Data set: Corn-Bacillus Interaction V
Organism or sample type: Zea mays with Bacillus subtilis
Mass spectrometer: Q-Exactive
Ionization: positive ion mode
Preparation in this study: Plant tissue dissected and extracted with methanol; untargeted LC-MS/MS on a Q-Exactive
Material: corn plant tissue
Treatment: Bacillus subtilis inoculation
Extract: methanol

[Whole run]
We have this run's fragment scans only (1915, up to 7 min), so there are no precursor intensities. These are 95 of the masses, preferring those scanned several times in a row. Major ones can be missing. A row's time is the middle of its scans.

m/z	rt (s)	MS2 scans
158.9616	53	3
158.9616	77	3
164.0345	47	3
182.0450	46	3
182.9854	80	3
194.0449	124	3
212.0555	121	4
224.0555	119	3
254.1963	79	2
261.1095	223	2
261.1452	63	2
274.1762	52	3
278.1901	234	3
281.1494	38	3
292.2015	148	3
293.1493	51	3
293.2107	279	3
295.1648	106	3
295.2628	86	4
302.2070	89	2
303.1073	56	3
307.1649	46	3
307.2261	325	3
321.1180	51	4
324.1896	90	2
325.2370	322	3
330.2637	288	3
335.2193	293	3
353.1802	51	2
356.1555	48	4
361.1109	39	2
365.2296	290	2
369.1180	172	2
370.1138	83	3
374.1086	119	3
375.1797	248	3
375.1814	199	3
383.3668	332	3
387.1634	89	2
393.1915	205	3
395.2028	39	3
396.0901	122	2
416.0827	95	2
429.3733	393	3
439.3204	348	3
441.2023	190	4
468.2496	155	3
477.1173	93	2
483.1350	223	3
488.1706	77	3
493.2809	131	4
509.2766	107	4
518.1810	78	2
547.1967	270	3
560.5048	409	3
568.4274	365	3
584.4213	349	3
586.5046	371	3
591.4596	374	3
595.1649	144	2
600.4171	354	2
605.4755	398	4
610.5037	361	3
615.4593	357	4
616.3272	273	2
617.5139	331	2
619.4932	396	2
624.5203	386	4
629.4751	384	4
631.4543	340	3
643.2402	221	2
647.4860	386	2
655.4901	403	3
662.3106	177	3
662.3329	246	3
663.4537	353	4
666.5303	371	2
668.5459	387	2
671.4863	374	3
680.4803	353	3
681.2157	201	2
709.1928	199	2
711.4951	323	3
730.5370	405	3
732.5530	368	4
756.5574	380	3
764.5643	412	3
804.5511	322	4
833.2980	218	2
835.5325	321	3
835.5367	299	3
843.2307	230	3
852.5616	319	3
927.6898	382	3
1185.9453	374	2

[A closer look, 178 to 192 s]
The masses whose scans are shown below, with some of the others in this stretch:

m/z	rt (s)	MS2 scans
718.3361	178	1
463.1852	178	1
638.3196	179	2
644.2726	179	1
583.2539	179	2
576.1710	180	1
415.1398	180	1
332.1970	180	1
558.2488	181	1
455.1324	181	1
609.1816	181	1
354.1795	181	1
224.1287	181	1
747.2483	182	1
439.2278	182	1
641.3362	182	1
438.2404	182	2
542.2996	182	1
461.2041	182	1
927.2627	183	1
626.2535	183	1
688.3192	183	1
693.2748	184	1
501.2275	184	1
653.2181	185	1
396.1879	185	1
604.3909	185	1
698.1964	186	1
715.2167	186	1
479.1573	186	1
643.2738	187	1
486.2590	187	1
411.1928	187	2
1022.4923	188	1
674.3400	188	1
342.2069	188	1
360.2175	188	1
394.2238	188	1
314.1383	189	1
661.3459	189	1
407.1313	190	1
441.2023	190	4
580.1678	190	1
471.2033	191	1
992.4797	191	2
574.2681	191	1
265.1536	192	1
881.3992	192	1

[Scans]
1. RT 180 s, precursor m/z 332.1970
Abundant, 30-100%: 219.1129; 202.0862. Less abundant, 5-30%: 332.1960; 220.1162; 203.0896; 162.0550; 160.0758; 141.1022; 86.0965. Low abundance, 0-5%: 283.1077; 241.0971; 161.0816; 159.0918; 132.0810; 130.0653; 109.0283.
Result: Tentatively COC(=O)C(Cc1c[nH]c2ccccc12)NC(=O)C(N)CC(C)C or a related isomer (C18H25N3O3, [M+H]+). (p = 0.59).
Annotated peaks: 332.1960 = C18H26N3O3+ precursor; 219.1129 = C12H15N2O2+; 202.0862 = C12H12NO2+; 162.0550 = C9H8NO2+; 160.0758 = C10H10NO+; 159.0918 = C10H11N2+; 141.1022 = C7H13N2O+; 130.0653 = C9H8N+; 86.0965 = C5H12N+

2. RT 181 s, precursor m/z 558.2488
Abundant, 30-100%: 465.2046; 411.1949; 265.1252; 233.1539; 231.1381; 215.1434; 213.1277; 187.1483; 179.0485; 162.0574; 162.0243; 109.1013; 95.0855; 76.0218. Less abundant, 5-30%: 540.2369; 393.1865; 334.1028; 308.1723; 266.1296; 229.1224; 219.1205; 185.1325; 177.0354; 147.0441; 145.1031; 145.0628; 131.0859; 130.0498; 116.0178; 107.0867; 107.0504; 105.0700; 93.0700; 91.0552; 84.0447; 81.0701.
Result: C25H40N3O9S+; most likely C25H39N3O9S as [M+H]+. No structure assigned. (p = 0.93).
Annotated peaks: 540.2369 = C25H38N3O8S+; 465.2046 = C23H33N2O6S+; 411.1949 = C20H31N2O5S+; 334.1028 = C15H16N3O6+; 308.1723 = C13H26NO7+; 265.1252 = C15H21O2S+; 233.1539 = C15H21O2+; 231.1381 = C15H19O2+; 229.1224 = C15H17O2+; 219.1205 = C14H19S+; 215.1434 = C15H19O+; 213.1277 = C15H17O+; 187.1483 = C14H19+; 185.1325 = C14H17+; 177.0354 = C8H7N3S+•; 162.0574 = C6H12NO2S+; 162.0243 = C8H6N2S+•; 147.0441 = C9H7O2+; 145.0628 = C8H7N3+•; 131.0859 = C10H11+; 130.0498 = C5H8NO3+; 109.1013 = C8H13+; 105.0700 = C8H9+; 95.0855 = C7H11+; 93.0700 = C7H9+; 91.0552 = C7H7+; 84.0447 = C4H6NO+; 81.0701 = C6H9+; 76.0218 = C2H6NS+

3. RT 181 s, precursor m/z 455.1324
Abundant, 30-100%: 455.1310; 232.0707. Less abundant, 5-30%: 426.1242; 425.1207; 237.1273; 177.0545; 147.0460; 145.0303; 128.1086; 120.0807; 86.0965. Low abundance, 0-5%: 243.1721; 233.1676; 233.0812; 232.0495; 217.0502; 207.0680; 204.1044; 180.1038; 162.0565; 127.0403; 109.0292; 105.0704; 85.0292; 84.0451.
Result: Losses from the precursor: CH2O to 425.1207. Fragments with one fitting formula: 120.0807 C8H10N+, 86.0965 C5H12N+. Commonly read as 120.0807 (phenylalanine immonium), though other structures fit.

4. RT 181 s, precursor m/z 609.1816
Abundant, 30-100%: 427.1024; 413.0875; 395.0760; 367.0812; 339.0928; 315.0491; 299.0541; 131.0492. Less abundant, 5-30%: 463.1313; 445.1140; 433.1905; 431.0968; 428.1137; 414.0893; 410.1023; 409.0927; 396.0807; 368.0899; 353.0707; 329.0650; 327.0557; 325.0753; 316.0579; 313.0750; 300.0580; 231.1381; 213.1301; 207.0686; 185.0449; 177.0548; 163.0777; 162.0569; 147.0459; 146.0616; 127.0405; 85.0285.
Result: Ion formula C28H33O15+; adduct and structure open. (p = 0.99).
Annotated peaks: 445.1140 = C22H21O10+; 431.0968 = C21H19O10+; 428.1137 = C15H24O14+•; 427.1024 = C22H19O9+; 413.0875 = C21H17O9+; 367.0812 = C20H15O7+; 353.0707 = C12H17O12+; 339.0928 = C12H19O11+; 329.0650 = C17H13O7+; 327.0557 = C10H15O12+; 325.0753 = C11H17O11+; 316.0579 = C16H12O7+•; 315.0491 = C16H11O7+; 313.0750 = C10H17O11+; 299.0541 = C16H11O6+; 231.1381 = C15H19O2+; 185.0449 = C8H9O5+; 177.0548 = C10H9O3+; 131.0492 = C9H7O+; 85.0285 = C4H5O2+

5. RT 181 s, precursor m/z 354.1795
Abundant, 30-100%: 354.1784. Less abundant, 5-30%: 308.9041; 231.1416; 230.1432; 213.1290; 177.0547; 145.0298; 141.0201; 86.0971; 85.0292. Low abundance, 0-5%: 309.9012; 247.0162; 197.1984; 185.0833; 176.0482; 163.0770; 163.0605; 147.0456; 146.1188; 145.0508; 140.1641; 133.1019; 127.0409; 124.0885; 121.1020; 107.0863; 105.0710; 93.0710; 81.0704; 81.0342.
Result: Appears at about the same time as scan 1, and together they fit one molecule, C18H25N3O3, as [M+H]+ there and [M+Na]+ here. From this scan alone: Fragments with one fitting formula: 133.1019 C10H13+, 121.1020 C9H13+, 107.0863 C8H11+, 86.0971 C5H12N+, 85.0292 C4H5O2+, 81.0704 C6H9+, 81.0342 C5H5O+. Commonly read as 86.0971 (leucine or isoleucine immonium), though other structures fit.

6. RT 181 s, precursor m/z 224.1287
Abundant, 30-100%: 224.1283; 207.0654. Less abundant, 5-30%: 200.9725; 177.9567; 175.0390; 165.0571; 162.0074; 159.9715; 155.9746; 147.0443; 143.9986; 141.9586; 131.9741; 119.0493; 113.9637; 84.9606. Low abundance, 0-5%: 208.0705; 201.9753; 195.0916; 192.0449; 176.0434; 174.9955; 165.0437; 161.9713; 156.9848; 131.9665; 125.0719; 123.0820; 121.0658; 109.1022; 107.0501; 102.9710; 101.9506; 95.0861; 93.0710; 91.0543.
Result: Ion formula probably C12H18NO3+. The call may need more than this one scan. Much of the strong signal is not assigned to this ion.

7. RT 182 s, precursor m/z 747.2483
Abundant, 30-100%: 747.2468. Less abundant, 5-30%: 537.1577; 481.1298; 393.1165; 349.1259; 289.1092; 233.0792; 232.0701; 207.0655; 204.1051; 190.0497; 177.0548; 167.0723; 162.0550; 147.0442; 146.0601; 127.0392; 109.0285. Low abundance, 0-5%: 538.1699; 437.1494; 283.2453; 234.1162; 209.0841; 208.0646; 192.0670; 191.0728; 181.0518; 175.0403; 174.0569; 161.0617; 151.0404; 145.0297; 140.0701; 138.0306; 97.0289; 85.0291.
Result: Fragments with one fitting formula: 97.0289 C5H5O2+, 85.0291 C4H5O2+.

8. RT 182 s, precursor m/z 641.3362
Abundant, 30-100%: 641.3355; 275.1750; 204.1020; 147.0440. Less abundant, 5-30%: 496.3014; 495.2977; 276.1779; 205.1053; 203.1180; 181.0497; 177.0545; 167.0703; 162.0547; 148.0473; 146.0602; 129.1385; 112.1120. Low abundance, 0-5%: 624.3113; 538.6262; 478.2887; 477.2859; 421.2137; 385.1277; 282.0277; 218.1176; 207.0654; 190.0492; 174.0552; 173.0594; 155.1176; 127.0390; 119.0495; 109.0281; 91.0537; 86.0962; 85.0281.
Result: Fragments with one fitting formula: 129.1385 C7H17N2+, 112.1120 C7H14N+. Formula candidates: C30H49N4O11+ 0.10; C34H49N4O6S+ 0.08.

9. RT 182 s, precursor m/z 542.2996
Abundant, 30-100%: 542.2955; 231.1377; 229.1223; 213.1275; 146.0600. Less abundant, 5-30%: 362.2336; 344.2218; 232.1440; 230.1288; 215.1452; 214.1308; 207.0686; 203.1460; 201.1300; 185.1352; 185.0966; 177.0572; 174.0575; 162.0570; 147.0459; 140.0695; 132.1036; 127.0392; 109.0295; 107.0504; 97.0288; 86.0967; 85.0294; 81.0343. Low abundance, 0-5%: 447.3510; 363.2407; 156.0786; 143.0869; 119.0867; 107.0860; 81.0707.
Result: Fragments with one fitting formula: 109.0295 C6H5O2+, 86.0967 C5H12N+, 85.0294 C4H5O2+, 81.0343 C5H5O+. Commonly read as 86.0967 (leucine or isoleucine immonium), though other structures fit.

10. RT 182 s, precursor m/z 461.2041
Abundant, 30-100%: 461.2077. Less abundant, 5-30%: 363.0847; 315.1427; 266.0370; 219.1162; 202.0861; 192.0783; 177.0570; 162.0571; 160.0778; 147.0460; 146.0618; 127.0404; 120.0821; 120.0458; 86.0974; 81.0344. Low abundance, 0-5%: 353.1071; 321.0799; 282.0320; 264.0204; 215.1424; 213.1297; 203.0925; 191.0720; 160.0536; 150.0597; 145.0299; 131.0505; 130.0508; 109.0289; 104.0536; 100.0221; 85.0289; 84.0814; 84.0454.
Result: Fragments with one fitting formula: 130.0508 C5H8NO3+, 109.0289 C6H5O2+, 86.0974 C5H12N+, 85.0289 C4H5O2+, 84.0814 C5H10N+, 84.0454 C4H6NO+, 81.0344 C5H5O+. Commonly read as 86.0974 (leucine or isoleucine immonium), though other structures fit.

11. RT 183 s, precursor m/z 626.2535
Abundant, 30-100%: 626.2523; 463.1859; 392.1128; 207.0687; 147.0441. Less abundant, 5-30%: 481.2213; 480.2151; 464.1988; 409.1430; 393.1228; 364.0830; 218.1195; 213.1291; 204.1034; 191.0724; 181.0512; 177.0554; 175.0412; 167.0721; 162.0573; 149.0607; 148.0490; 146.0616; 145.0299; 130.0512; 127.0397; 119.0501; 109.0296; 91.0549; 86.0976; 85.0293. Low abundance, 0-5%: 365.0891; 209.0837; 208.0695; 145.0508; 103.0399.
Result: Losses from the precursor: C6H10O5 to 464.1988. Fragments with one fitting formula: 127.0397 C6H7O3+, 91.0549 C7H7+, 86.0976 C5H12N+, 85.0293 C4H5O2+.

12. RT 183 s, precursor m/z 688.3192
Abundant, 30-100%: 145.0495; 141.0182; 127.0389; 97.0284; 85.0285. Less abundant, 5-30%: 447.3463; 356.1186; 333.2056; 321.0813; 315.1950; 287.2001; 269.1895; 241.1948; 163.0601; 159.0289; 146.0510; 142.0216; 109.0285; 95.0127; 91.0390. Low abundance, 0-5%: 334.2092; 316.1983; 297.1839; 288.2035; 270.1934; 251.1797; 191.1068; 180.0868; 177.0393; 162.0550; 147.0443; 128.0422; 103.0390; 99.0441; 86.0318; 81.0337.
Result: C32H50NO15+; most likely C32H46O15 as [M+NH4]+. No structure assigned. (p = 0.79).
Annotated peaks: 447.3463 = C28H47O4+; 356.1186 = C12H22NO11+; 333.2056 = C20H29O4+; 321.0813 = C12H17O10+; 315.1950 = C20H27O3+; 297.1839 = C20H25O2+; 287.2001 = C19H27O2+; 269.1895 = C19H25O+; 241.1948 = C18H25+; 180.0868 = C6H14NO5+; 163.0601 = C6H11O5+; 159.0289 = C6H7O5+; 145.0495 = C6H9O4+; 141.0182 = C6H5O4+; 127.0389 = C6H7O3+; 109.0285 = C6H5O2+; 103.0390 = C4H7O3+; 99.0441 = C5H7O2+; 97.0284 = C5H5O2+; 95.0127 = C5H3O2+; 91.0390 = C3H7O3+; 85.0285 = C4H5O2+

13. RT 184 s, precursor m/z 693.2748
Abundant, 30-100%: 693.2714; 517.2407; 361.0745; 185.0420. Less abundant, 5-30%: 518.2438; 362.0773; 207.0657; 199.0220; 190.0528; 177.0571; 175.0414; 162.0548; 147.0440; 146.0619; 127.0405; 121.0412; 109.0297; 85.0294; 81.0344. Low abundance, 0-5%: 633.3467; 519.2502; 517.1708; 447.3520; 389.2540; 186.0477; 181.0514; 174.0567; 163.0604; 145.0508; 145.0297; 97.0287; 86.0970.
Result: Comes out with scan 12, and together they fit one molecule, C32H46O15, as [M+NH4]+ there and [M+Na]+ here. The ion is then C32H46NaO15+.
Annotated peaks: 693.2714 = C32H46NaO15+ precursor; 517.2407 = C26H38NaO9+; 517.1708 = C24H30NaO11+; 207.0657 = C11H11O4+; 199.0220 = C6H8NaO6+; 185.0420 = C6H10NaO5+; 147.0440 = C9H7O2+; 97.0287 = C5H5O2+; 85.0294 = C4H5O2+; 81.0344 = C5H5O+

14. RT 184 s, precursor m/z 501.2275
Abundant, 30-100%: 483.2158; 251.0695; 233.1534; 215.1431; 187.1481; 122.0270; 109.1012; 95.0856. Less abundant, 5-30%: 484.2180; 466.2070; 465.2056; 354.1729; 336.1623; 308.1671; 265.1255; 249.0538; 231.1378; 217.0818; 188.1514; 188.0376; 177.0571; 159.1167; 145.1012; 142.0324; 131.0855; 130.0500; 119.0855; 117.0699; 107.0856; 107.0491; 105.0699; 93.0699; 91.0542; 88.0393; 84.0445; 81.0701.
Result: Losses from the precursor: H2O to 483.2158, 2 H2O to 465.2056. Fragments with one fitting formula: 159.1167 C12H15+, 145.1012 C11H13+, 131.0855 C10H11+, 130.0500 C5H8NO3+, 119.0855 C9H11+, 117.0699 C9H9+, 109.1012 C8H13+, 107.0856 C8H11+, 105.0699 C8H9+, 95.0856 C7H11+, 93.0699 C7H9+, 91.0542 C7H7+, 88.0393 C3H6NO2+, 84.0445 C4H6NO+, 81.0701 C6H9+. Commonly read as 91.0542 (benzyl or tropylium), 84.0445 (glutamate or glutamine fragment), though other structures fit. Formula candidates: C23H37N2O8S+ 0.26.

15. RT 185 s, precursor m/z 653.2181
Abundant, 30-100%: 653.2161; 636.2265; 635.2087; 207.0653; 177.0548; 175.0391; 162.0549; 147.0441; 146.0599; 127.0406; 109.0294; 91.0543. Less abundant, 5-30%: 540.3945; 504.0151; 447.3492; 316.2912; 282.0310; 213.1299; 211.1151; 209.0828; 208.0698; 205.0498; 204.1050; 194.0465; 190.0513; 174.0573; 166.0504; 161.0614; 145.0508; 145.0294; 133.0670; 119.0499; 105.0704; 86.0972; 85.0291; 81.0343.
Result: Ion formula probably C29H37N2O15+. Another ion of the same compound would help confirm this. (p = 0.51).
Annotated peaks: 653.2161 = C29H37N2O15+ precursor; 635.2087 = C29H35N2O14+; 207.0653 = C11H11O4+; 205.0498 = C11H9O4+; 177.0548 = C10H9O3+; 175.0391 = C10H7O3+; 166.0504 = C8H8NO3+; 162.0549 = C9H8NO2+; 147.0441 = C9H7O2+; 146.0599 = C9H8NO+; 145.0294 = C9H5O2+; 119.0499 = C8H7O+; 109.0294 = C6H5O2+; 105.0704 = C8H9+; 91.0543 = C7H7+; 86.0972 = C5H12N+; 85.0291 = C4H5O2+; 81.0343 = C5H5O+

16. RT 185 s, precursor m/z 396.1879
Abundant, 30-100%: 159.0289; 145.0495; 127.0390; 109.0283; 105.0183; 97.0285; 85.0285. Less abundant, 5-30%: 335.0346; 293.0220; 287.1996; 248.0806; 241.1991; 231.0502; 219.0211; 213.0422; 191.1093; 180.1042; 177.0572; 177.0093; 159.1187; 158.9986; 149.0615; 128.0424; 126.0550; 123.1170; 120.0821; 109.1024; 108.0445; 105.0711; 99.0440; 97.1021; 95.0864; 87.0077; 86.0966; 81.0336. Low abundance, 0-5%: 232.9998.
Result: C16H30NO10+; most likely C16H26O10 as [M+NH4]+. No structure assigned. (p = 0.78).
Ranked candidates for C16H26O10 [M+NH4]+: CCCCCCC(=O)OC1OC(COC(=O)CC(=O)O)C(O)C(O)C1O (in silico) 0.15; not listed 0.85
Annotated peaks: 177.0572 = C13H7N+•; 159.0289 = C6H7O5+; 145.0495 = C6H9O4+; 127.0390 = C6H7O3+; 123.1170 = C9H15+; 109.0283 = C6H5O2+; 105.0183 = C3H5O4+; 99.0440 = C5H7O2+; 97.1021 = C7H13+; 97.0285 = C5H5O2+; 95.0864 = C7H11+; 87.0077 = C3H3O3+; 85.0285 = C4H5O2+; 81.0336 = C5H5O+

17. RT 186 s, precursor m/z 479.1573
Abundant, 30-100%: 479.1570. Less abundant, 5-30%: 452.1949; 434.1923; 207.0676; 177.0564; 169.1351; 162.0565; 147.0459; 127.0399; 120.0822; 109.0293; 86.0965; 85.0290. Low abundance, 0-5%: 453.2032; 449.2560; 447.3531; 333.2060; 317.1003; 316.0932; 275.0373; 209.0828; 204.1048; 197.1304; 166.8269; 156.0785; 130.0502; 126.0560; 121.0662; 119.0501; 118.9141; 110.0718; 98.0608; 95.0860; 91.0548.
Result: Fragments with one fitting formula: 130.0502 C5H8NO3+, 127.0399 C6H7O3+, 126.0560 C6H8NO2+, 109.0293 C6H5O2+, 98.0608 C5H8NO+, 95.0860 C7H11+, 91.0548 C7H7+, 86.0965 C5H12N+, 85.0290 C4H5O2+. Commonly read as 91.0548 (benzyl or tropylium), 86.0965 (leucine or isoleucine immonium), though other structures fit.

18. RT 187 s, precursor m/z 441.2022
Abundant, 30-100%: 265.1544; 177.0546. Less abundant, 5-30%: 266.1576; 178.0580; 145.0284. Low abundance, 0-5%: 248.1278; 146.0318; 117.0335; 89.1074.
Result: Putatively Diferuloyl putrescine (C24H28N2O6, [M+H]+): COc1cc(C=CC(=O)NCCCCNC(=O)C=Cc2ccc(O)c(OC)c2)ccc1O Isomers are not excluded.
Annotated peaks: 265.1544 = C14H21N2O3+ from *NCCCCNC(=O)C=Cc1ccc(O)c(OC)c1; 248.1278 = C14H18NO3+ from *CCCCNC(=O)C=Cc1ccc(O)c(OC)c1; 177.0546 = C10H9O3+ feruloyl acylium; 145.0284 = C9H5O2+; 117.0335 = C8H5O+

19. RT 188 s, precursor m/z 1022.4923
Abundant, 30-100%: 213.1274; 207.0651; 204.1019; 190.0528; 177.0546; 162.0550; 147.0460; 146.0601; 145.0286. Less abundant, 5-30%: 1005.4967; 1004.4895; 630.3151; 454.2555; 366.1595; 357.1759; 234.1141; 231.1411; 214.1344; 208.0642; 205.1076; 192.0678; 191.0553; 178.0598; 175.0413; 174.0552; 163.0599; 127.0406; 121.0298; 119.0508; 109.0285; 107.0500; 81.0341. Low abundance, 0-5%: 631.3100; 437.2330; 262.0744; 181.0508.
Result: Fragments with one fitting formula: 107.0500 C7H7O+, 81.0341 C5H5O+.

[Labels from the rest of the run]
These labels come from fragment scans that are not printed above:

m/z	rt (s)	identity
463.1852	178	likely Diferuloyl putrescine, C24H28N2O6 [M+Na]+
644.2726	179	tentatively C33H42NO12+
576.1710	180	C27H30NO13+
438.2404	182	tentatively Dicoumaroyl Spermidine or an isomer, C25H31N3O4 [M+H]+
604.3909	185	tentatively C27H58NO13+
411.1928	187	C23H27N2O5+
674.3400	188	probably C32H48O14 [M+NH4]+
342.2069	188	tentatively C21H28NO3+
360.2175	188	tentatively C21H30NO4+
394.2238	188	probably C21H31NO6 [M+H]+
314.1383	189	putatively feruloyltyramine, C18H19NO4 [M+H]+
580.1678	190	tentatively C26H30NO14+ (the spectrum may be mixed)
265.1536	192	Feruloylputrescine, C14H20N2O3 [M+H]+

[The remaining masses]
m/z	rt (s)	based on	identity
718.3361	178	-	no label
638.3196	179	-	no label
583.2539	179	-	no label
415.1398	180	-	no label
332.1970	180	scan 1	tentatively COC(=O)C(Cc1c[nH]c2ccccc12)NC(=O)C(N)CC(C)C or an isomer, C18H25N3O3 [M+H]+
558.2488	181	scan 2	probably C25H39N3O9S [M+H]+
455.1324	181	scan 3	no label
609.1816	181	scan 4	C28H33O15+
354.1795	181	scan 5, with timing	probably [M+Na]+ of the molecule that gives 332.1970 (tentatively COC(=O)C(Cc1c[nH]c2ccccc12)NC(=O)C(N)CC(C)C or an isomer)
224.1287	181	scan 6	tentatively C12H18NO3+ (the spectrum may be mixed)
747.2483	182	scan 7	no label
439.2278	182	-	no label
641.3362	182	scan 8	no label
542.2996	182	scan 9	no label
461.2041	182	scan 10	no label
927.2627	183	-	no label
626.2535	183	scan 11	no label
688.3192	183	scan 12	probably C32H46O15 [M+NH4]+
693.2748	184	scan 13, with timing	probably [M+Na]+ of the molecule that gives 688.3192 (C32H46O15)
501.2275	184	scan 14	no label
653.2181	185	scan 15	tentatively C29H37N2O15+
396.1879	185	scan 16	probably C16H26O10 [M+NH4]+
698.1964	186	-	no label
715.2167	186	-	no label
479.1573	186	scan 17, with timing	probably [M+K]+ of the molecule that gives 441.2023 (putatively Diferuloyl putrescine)
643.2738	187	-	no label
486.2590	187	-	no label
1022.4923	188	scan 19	no label
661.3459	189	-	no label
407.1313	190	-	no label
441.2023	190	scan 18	putatively Diferuloyl putrescine, C24H28N2O6 [M+H]+
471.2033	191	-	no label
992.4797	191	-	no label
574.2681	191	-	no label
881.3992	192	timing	probably [2M+H]+ of the molecule that gives 441.2023 (putatively Diferuloyl putrescine)

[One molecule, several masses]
- At 180 s, 2 masses probably come from one molecule, tentatively COC(=O)C(Cc1c[nH]c2ccccc12)NC(=O)C(N)CC(C)C or an isomer (C18H25N3O3): 332.1970 [M+H]+ and 354.1795 [M+Na]+.
- At 183 s, 2 masses probably come from one molecule, C32H46O15: 688.3192 [M+NH4]+ and 693.2748 [M+Na]+.
- At 190 s, 3 masses probably come from one molecule, putatively Diferuloyl putrescine (C24H28N2O6): 441.2023 [M+H]+, 479.1573 [M+K]+ and 881.3992 [2M+H]+.